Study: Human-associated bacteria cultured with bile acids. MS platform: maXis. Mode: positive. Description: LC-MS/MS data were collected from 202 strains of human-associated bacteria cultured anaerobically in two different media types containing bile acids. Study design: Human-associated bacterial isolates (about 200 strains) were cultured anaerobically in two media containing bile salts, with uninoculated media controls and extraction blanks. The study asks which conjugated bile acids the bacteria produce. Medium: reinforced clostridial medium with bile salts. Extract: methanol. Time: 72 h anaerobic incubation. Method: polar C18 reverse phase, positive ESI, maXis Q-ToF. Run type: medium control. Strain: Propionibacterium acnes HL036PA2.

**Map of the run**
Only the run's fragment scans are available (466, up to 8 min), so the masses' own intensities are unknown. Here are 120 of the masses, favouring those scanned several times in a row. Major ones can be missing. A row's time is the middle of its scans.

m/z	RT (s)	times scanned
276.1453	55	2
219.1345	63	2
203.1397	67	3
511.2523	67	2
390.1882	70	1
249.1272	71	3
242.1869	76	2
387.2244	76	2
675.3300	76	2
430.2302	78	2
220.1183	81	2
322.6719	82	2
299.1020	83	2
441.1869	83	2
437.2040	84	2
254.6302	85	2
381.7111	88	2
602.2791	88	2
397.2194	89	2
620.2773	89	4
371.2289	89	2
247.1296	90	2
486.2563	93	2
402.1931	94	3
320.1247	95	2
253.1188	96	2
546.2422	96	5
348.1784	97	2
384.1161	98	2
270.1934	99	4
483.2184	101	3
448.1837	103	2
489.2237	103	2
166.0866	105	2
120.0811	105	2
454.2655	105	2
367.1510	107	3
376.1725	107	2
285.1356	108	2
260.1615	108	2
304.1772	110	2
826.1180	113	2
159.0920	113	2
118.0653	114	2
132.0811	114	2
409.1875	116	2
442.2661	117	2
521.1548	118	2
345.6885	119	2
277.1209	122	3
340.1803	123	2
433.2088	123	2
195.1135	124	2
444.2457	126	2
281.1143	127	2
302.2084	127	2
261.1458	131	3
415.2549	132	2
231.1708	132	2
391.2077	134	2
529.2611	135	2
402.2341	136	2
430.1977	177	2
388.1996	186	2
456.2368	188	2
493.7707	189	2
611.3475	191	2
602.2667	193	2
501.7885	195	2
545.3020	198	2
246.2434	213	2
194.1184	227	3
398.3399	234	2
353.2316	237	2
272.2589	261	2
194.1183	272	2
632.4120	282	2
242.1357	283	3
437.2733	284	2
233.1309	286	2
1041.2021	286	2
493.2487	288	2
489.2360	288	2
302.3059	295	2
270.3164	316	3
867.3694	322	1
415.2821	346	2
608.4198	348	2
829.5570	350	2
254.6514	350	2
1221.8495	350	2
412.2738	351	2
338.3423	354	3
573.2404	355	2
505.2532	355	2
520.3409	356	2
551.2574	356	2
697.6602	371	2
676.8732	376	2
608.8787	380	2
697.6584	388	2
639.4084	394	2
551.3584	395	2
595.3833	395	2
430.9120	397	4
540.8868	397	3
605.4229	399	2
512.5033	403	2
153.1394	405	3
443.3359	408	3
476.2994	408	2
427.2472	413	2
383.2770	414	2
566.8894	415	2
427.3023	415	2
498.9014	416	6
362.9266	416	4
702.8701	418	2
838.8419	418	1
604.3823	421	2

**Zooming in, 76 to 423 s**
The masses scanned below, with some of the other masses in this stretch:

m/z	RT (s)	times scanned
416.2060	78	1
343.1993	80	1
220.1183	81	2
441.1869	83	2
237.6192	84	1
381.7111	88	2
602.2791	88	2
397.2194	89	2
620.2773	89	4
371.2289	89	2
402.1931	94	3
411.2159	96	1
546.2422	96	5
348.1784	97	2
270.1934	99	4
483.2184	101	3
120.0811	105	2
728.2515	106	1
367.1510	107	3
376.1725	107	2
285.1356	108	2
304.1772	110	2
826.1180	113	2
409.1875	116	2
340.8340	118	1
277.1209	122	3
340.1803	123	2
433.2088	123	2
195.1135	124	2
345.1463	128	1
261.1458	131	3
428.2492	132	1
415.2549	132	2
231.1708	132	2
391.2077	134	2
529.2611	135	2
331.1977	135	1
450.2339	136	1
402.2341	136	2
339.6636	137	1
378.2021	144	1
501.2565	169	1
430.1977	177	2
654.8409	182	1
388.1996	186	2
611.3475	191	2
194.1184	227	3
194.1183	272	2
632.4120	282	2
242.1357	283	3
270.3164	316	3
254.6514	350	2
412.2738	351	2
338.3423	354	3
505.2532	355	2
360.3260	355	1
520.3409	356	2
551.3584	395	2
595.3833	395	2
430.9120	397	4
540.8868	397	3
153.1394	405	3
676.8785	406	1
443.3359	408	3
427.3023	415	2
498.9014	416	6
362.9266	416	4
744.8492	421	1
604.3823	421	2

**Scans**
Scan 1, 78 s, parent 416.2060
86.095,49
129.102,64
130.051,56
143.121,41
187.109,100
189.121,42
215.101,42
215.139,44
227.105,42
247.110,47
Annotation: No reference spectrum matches. No formula scored well.

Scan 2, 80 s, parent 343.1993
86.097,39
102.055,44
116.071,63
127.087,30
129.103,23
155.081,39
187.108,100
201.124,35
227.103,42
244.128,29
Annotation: C15H27N4O5+; most likely C15H26N4O5 as [M+H]+. No structure assigned. Estimated probability 0.74.
Peaks: 86.097: C5H12N+ | 102.055: C4H8NO2+ | 116.071: C5H10NO2+ | 127.087: C6H11N2O+ | 155.081: C7H11N2O2+ (loss of C8H16N2O3) | 187.108: C8H15N2O3+ (loss of C7H12N2O2) | 201.124: C9H17N2O3+ (loss of C6H10N2O2) | 227.103: C10H15N2O4+ (loss of C5H12N2O) | 244.128: C10H18N3O4+ (loss of C5H9NO)

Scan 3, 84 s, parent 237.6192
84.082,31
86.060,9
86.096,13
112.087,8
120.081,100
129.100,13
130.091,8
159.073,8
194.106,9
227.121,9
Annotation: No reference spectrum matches. No formula scored well.

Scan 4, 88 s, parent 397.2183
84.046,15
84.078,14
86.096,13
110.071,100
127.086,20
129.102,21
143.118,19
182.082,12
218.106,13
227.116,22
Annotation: Ion formula probably C17H29N6O5+. This scan alone may not settle the call. Estimated probability 0.65.
Peaks: 86.096: C5H12N+ | 110.071: C5H8N3+ | 127.086: C6H11N2O+ | 143.118: C7H15N2O+ | 218.106: C12H14N2O2+• | 227.116: C11H17NO4+•

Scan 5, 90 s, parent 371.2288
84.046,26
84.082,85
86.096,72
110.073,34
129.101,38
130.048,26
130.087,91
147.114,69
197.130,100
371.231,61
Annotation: Composition C17H31N4O5+; not identified further. This scan alone may not settle the call. Estimated probability 0.92.
Peaks: 84.082: C5H10N+ | 86.096: C5H12N+ | 147.114: C6H15N2O2+ | 371.231: C17H31N4O5+ precursor

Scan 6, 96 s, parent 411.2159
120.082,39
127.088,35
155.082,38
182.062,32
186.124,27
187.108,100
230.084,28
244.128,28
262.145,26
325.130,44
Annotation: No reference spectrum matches. No formula scored well. Small ions: 120.082 C8H10N+.

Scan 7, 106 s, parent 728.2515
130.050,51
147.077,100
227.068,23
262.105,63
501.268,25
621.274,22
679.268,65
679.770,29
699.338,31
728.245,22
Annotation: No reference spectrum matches. No formula scored well. Small ions: 130.050 C5H8NO3+.

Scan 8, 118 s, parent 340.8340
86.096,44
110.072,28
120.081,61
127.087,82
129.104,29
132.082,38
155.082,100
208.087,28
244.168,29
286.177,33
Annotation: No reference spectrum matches. No formula scored well. Small ions: 127.087 C6H11N2O+, 120.081 C8H10N+, 86.096 C5H12N+.

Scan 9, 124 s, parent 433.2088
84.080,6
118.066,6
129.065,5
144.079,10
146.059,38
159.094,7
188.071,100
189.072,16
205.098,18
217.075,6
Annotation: C21H29N4O6+; most likely C21H28N4O6 as [M+H]+. No structure assigned. Estimated probability 0.90.
Peaks: 84.080: C5H10N+ | 118.066: C8H8N+ | 129.065: C5H9N2O2+ | 146.059: C9H8NO+ | 188.071: C11H10NO2+ | 205.098: C11H13N2O2+ | 217.075: C15H9N2+

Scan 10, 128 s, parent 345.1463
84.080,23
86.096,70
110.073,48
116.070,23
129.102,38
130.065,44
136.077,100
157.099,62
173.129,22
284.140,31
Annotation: Ion formula probably C18H21N2O5+. This scan alone may not settle the call.

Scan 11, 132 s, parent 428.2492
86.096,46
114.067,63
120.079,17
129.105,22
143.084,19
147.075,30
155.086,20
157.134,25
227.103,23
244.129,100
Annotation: C19H34N5O6+; most likely C19H33N5O6 as [M+H]+. No structure assigned. Estimated probability 0.88. Class: Polypeptides. This scan alone may not settle the call.
Candidates for C19H33N5O6 [M+H]+, with the chance of each: CCC(C)C(NC(=O)C(C)N)C(=O)N1CCCC1C(=O)NC(CCC(N)=O)C(=O)O (in silico): 0.11 | CC(C)CC(NC(=O)C(C)N)C(=O)N1CCCC1C(=O)NC(CCC(N)=O)C(=O)O (in silico): 0.07 | not listed: 0.82
Peaks: 86.096: C5H12N+ | 114.067: C4H8N3O+ | 155.086: C12H11+ | 157.134: C8H17N2O+ | 227.103: C10H15N2O4+ | 244.129: C10H18N3O4+ (loss of C9H16N2O2)

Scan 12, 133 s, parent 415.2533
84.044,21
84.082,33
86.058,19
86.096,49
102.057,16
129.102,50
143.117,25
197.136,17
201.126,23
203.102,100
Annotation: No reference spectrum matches. No formula scored well. Small ions: 86.096 C5H12N+, 84.082 C5H10N+, 84.044 C4H6NO+.

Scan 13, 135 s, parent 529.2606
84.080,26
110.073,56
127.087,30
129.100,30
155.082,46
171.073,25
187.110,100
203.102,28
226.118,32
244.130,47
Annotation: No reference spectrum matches. No formula scored well. Small ions: 127.087 C6H11N2O+, 84.080 C5H10N+.

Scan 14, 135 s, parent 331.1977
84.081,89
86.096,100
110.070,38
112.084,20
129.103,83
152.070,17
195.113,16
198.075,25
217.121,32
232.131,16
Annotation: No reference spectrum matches. No formula scored well. Small ions: 86.096 C5H12N+, 84.081 C5H10N+.

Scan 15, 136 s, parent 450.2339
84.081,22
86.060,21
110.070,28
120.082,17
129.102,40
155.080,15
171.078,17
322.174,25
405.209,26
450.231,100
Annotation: Elutes with scan 11, and together they fit one molecule, C19H33N5O6, as [M+H]+ there and [M+Na]+ here. So this ion is probably C19H33N5NaO6+.
Peaks: 84.081: C5H10N+ | 86.060: C4H8NO+ | 120.082: C8H10N+ | 155.080: C5H9N5O+• | 171.078: C10H12NaO+ | 405.209: C18H30N4NaO5+ (loss of CH3NO) | 450.231: C19H33N5NaO6+ precursor

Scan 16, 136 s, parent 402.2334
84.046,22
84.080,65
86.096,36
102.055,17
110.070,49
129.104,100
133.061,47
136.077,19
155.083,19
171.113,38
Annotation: C17H32N5O6+; most likely C17H31N5O6 as [M+H]+. No structure assigned. Estimated probability 0.75.
Peaks: 84.080: C5H10N+ | 86.096: C5H12N+ | 102.055: C4H8NO2+ | 110.070: C5H8N3+ | 133.061: C4H9N2O3+ | 136.077: C8H10NO+ | 171.113: C8H15N2O2+

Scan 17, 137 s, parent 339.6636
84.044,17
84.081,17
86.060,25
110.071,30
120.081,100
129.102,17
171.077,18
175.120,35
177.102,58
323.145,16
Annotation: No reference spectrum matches. No formula scored well. Small ions: 120.081 C8H10N+, 110.071 C5H8N3+, 86.060 C4H8NO+, 84.081 C5H10N+, 84.044 C4H6NO+.

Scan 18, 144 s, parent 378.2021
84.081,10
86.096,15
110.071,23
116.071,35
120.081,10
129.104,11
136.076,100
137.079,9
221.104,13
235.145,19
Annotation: [M+H]+ of C19H27N3O5; probably Tyr-Val-Pro, CC(C)C(NC(=O)C(N)Cc1ccc(O)cc1)C(=O)N1CCCC1C(=O)O or a near isomer. Estimated probability 0.72. Class: Carboxylic acids and derivatives.
Peaks: 84.081: C5H10N+ | 86.096: C5H12N+ | 110.071: C5H8N3+ | 116.071: C5H10NO2+ | 120.081: C8H10N+ | 136.076: C8H10NO+ | 221.104: C12H15NO3+• | 235.145: C13H19N2O2+ (loss of C6H9NO3)

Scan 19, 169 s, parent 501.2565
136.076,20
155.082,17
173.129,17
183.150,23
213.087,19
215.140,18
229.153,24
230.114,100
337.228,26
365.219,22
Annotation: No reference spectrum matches. No formula scored well. Small ions: 136.076 C8H10NO+.

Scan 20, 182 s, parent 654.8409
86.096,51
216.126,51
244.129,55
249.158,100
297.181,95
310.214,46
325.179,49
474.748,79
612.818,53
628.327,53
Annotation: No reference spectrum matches. No formula scored well. Small ions: 86.096 C5H12N+.

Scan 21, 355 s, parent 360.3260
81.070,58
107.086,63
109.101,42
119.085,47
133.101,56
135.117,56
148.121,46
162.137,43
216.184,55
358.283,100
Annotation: Ion formula probably C24H42NO+. This scan alone may not settle the call. Some main peaks are unassigned, so the spectrum may be mixed.

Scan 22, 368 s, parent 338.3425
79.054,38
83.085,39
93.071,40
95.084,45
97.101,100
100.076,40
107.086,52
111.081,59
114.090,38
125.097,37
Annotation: [M+H]+ of C22H43NO. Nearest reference: FA 22:1 amide; the fit is partial. Class: fatty acid amide.
Peaks: 83.085: C6H11+ | 93.071: C7H9+ | 97.101: C7H13+ | 100.076: C5H10NO+ | 107.086: C8H11+ | 111.081: C7H11O+ | 125.097: C8H13O+

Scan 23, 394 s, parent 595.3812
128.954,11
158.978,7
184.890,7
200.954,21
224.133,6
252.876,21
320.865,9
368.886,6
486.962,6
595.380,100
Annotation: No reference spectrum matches. No formula scored well.

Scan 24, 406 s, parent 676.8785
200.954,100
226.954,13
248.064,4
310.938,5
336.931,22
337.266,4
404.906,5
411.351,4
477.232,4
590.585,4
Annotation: Reads as inorganic or metal-containing ion. Estimated probability 0.65.

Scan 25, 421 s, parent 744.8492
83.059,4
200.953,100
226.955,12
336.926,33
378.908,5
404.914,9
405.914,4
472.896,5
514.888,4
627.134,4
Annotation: Likely salt cluster ion: C8H13O22PNa11+. Estimated probability 0.62.

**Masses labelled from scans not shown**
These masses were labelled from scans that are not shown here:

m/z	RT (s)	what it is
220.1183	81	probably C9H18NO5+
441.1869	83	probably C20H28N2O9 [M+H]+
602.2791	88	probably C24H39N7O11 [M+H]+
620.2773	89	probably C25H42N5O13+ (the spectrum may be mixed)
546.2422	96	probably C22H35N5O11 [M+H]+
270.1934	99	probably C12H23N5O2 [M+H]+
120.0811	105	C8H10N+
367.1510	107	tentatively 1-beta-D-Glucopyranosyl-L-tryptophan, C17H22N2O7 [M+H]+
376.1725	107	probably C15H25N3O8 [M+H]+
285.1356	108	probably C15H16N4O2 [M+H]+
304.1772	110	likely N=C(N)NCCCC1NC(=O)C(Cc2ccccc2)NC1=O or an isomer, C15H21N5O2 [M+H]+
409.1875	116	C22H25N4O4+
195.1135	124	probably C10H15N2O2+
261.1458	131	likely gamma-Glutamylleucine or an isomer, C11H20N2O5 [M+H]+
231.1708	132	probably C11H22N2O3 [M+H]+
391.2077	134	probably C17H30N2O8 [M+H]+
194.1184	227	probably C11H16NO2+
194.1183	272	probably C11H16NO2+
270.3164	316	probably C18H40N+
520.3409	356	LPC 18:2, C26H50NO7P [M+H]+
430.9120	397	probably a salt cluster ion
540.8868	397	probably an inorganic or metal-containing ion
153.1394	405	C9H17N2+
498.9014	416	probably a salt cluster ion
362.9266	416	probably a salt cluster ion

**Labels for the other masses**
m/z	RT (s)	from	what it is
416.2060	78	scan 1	no label
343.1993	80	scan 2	probably C15H26N4O5 [M+H]+
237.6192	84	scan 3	no label
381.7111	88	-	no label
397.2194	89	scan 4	tentatively C17H29N6O5+
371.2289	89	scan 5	probably C17H31N4O5+
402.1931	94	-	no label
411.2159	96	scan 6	no label
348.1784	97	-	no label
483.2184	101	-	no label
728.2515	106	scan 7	no label
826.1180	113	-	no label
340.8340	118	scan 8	no label
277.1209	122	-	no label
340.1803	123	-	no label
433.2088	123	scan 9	probably C21H28N4O6 [M+H]+
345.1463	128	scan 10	tentatively C18H21N2O5+
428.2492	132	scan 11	probably C19H33N5O6 [M+H]+
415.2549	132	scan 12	no label
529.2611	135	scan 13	no label
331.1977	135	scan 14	no label
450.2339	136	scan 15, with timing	probably [M+Na]+ of the molecule that gives 428.2492 (C19H33N5O6)
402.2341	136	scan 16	probably C17H31N5O6 [M+H]+
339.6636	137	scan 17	no label
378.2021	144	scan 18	likely Tyr-Val-Pro or an isomer, C19H27N3O5 [M+H]+
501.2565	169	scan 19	no label
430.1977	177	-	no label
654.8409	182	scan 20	no label
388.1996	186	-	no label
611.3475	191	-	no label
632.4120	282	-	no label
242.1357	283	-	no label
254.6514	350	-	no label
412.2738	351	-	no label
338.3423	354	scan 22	tentatively FA 22:1 amide or an isomer, C22H43NO [M+H]+, usually a lab contaminant
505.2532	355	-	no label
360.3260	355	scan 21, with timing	tentatively C24H42NO+ (the spectrum may be mixed), though it may just be [M+Na]+ of the molecule that gives 338.3423 (tentatively FA 22:1 amide or an isomer), usually a lab contaminant
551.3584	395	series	probably an ethoxylated polymer, in a series 44.026 Da apart in neutral mass
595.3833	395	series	probably an ethoxylated polymer, in a series 44.026 Da apart in neutral mass
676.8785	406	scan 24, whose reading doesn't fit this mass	no label
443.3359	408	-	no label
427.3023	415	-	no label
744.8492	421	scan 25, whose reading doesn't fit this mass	no label
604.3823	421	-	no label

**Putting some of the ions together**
- At 132 s, 2 masses probably come from one molecule, C19H33N5O6: 428.2492 [M+H]+ and 450.2339 [M+Na]+.